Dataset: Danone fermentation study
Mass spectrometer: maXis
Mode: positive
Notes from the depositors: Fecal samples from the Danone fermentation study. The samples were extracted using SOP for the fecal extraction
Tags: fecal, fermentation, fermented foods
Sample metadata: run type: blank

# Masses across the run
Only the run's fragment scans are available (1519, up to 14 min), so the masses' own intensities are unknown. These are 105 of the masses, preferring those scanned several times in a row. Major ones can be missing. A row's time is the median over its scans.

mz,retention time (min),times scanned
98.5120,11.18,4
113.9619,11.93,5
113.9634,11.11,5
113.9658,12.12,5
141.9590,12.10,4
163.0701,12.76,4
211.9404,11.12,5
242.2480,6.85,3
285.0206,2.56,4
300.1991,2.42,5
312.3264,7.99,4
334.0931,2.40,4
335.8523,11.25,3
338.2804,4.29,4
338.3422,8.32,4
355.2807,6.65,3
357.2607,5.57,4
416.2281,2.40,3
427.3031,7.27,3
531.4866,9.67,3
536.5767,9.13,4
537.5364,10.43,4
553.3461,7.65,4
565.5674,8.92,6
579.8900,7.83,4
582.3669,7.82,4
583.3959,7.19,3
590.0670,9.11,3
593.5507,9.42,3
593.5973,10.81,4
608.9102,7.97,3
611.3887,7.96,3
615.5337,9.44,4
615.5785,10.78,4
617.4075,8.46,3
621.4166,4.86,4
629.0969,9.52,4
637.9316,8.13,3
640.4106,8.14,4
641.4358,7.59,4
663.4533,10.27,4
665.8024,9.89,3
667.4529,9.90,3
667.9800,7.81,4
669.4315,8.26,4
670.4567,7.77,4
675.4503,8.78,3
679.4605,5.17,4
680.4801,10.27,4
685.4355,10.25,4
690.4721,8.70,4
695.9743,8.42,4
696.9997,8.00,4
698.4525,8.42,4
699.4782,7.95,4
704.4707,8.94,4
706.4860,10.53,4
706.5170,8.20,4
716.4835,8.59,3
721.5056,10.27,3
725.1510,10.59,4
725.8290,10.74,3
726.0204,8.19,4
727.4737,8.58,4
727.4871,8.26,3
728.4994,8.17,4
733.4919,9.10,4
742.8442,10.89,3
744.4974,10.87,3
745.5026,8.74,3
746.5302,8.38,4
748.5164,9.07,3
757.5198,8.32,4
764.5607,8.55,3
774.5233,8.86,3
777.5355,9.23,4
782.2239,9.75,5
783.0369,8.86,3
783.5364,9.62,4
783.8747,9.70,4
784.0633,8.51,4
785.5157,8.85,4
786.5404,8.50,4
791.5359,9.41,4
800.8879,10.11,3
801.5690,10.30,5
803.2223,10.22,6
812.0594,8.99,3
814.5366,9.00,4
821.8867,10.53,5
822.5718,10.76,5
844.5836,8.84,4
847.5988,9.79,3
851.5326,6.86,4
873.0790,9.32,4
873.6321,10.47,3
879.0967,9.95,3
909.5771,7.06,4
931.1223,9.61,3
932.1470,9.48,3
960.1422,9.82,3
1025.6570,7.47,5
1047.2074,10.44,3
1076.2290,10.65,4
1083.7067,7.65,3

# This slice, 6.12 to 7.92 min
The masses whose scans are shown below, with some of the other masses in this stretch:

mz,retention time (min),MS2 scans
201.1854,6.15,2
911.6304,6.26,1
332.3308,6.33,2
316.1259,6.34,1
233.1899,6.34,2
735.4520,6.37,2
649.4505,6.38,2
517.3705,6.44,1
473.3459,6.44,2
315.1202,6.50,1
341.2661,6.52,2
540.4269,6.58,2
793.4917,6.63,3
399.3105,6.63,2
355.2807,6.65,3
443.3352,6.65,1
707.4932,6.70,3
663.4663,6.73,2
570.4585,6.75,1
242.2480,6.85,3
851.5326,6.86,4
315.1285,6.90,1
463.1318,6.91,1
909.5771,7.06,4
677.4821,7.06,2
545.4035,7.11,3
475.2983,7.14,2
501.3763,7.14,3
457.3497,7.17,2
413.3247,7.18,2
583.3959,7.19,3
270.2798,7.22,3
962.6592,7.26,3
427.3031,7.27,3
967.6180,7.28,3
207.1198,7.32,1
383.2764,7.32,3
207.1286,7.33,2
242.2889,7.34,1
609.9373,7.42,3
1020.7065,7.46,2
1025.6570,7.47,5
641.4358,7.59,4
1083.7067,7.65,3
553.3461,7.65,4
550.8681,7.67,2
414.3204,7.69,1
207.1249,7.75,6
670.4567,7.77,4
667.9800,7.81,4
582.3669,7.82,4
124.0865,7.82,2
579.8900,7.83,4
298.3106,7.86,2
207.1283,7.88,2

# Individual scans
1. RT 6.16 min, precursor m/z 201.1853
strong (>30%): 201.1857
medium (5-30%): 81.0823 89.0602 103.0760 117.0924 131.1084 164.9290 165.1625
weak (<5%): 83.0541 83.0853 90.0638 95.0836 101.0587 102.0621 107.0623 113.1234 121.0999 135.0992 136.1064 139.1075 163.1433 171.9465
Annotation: Ion C12H25O2+, likely [M+H]+ of C12H24O2; structure open.

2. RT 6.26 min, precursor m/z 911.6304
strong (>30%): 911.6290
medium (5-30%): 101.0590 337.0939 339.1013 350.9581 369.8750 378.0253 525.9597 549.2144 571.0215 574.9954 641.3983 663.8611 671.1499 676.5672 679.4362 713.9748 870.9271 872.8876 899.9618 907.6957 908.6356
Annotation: Ion formula probably C45H92NaO16+. This ion alone may not settle the call.

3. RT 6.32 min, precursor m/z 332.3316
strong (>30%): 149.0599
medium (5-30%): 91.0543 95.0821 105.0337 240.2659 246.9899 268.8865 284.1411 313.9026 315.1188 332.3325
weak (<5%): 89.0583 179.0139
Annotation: Ion formula probably C23H42N+. This scan alone may not settle the call. Some main peaks are unassigned, so the spectrum may be mixed.

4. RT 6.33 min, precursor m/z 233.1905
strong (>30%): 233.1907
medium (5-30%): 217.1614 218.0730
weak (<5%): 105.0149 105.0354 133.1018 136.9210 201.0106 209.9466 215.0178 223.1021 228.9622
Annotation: Ion formula probably C16H25O+. This scan alone may not settle the call.

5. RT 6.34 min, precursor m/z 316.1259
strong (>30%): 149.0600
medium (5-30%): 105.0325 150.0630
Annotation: Likely Diethylene glycol dibenzoate, O=C(OCCOCCOC(=O)c1ccccc1)c1ccccc1 (C18H18O5, [M+H]+). What was isolated is the M+1 isotope of that ion.

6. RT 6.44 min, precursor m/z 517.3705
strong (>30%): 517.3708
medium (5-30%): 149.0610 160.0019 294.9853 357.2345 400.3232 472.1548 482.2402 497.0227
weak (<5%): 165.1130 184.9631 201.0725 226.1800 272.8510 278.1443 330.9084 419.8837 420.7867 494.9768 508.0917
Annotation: Ion formula probably C26H54NaO8+. This scan alone may not settle the call.

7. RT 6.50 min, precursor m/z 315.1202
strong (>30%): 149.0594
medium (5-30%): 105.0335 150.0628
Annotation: No annotation.

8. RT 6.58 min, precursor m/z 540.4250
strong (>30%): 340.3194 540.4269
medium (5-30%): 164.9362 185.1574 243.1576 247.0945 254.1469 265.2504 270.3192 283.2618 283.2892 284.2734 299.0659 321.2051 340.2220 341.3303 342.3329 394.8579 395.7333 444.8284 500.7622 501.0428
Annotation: Ion formula probably C31H58NO6+.

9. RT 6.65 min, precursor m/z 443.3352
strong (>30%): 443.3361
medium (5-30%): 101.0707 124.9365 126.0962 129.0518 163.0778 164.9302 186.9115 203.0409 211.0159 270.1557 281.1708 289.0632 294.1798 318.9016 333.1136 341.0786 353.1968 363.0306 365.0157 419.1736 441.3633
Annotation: Ion formula probably C23H48NaO6+. This ion alone may not settle the call.

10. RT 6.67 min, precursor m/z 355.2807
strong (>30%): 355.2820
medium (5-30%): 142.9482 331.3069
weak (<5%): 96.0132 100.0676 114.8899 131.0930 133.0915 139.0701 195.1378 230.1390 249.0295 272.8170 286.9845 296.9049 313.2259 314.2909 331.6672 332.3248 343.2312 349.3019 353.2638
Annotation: The ion is C19H40NaO4+. This ion alone may not settle the call.

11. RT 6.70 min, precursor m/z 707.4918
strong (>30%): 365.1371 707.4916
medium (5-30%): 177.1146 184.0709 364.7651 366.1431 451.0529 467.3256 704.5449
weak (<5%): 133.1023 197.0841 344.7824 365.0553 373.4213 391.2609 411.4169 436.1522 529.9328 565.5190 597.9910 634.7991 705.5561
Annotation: Ion formula probably C35H72NaO12+. This ion alone may not settle the call.

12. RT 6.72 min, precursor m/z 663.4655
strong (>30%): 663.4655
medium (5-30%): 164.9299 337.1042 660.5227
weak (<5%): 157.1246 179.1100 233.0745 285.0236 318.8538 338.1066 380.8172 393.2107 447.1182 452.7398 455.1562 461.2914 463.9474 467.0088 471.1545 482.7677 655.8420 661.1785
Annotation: Ion formula probably C33H68NaO11+. This ion alone may not settle the call.

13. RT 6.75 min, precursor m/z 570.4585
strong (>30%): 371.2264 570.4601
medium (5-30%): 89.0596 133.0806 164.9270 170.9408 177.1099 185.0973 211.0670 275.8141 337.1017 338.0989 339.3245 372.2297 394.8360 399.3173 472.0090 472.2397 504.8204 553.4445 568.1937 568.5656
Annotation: Ion formula probably C29H64NO9+. This scan alone may not settle the call.

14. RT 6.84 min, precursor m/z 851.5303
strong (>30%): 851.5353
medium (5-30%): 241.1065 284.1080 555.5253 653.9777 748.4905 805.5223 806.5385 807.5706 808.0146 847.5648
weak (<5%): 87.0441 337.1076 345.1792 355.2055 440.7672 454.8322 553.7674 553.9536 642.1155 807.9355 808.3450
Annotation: Precursor loses CH2O2 to 805.5223. Small ions: 87.0441 C4H7O2+.

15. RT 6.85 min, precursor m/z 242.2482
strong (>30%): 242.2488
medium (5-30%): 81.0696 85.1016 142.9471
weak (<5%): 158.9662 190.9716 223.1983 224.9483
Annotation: Ion formula probably C15H32NO+. This scan alone may not settle the call.

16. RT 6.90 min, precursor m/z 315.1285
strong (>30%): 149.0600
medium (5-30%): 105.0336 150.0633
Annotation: Formula candidates: C11H23O10+, score 0.43.

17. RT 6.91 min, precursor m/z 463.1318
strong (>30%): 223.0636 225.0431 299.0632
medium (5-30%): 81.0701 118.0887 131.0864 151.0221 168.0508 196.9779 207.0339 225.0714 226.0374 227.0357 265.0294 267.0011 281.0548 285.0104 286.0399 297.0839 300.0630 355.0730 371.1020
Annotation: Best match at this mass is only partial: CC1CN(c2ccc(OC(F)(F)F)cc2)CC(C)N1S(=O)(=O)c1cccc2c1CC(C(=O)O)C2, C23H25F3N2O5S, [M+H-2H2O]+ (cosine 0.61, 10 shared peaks). Small ions: 81.0701 C6H9+.

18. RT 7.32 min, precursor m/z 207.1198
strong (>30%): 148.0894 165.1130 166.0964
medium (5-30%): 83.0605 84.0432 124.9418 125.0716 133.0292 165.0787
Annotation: Small ions: 83.0605 C4H7N2+.

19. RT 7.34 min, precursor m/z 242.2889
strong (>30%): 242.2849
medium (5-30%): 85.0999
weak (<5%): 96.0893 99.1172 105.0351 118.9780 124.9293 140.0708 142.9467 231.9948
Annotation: Unknown.

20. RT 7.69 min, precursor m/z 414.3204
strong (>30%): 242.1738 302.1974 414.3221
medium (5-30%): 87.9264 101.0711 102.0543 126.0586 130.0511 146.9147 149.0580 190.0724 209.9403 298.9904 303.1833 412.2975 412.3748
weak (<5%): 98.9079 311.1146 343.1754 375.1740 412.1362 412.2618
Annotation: Small ions: 102.0543 C4H8NO2+, 101.0711 C4H9N2O+.

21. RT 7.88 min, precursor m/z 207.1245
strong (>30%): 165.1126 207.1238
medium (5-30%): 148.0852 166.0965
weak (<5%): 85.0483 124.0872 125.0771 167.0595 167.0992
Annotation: The ion is C10H15N4O+.
Fragment ions: 207.1238: C10H15N4O+ (precursor); 166.0965: C8H12N3O+; 165.1126: C8H13N4+; 124.0872: C6H10N3+

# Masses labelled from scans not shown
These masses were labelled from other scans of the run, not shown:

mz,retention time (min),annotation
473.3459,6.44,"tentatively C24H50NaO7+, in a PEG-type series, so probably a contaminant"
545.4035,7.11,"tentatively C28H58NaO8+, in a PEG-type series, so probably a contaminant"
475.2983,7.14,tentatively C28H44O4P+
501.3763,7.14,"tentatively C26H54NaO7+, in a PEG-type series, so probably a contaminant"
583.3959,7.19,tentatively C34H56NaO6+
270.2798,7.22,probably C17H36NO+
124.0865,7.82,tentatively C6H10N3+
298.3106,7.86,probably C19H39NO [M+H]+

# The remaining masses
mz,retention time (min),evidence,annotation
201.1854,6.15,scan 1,probably C12H24O2 [M+H]+
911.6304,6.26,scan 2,tentatively C45H92NaO16+
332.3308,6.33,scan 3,tentatively C23H42N+ (the spectrum may be mixed)
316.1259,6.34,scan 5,perhaps an isotope peak of C18H19O5+
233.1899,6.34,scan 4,tentatively C16H25O+
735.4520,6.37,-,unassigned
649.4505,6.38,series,"probably a PEG-type polymer or detergent, in a series 44.026 Da apart in neutral mass"
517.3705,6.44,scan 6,"tentatively C26H54NaO8+, in a PEG-type series, so probably a contaminant"
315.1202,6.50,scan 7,unassigned
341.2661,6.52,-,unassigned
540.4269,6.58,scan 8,tentatively C31H58NO6+
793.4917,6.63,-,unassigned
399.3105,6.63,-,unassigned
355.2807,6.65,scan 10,probably C19H40NaO4+
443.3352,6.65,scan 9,tentatively C23H48NaO6+
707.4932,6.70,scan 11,tentatively C35H72NaO12+
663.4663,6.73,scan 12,tentatively C33H68NaO11+
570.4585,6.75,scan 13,tentatively C29H64NO9+
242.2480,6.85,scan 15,tentatively C15H32NO+
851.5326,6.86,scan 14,unassigned
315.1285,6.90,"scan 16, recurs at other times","unassigned (perhaps background, or a peak's tail)"
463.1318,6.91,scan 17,unassigned
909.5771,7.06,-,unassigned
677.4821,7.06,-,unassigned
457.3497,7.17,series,"probably a PEG-type polymer or detergent, in a series 44.026 Da apart in neutral mass"
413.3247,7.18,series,"probably a PEG-type polymer or detergent, in a series 44.026 Da apart in neutral mass"
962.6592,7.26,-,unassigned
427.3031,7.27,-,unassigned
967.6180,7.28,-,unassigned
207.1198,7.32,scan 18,unassigned
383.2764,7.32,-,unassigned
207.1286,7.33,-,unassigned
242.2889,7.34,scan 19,unassigned
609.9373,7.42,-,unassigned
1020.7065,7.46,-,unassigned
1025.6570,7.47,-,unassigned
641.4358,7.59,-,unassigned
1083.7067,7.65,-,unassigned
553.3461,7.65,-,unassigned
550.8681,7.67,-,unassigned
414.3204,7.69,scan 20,unassigned
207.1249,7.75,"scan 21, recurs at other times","C10H15N4O+ (perhaps background, or a peak's tail)"
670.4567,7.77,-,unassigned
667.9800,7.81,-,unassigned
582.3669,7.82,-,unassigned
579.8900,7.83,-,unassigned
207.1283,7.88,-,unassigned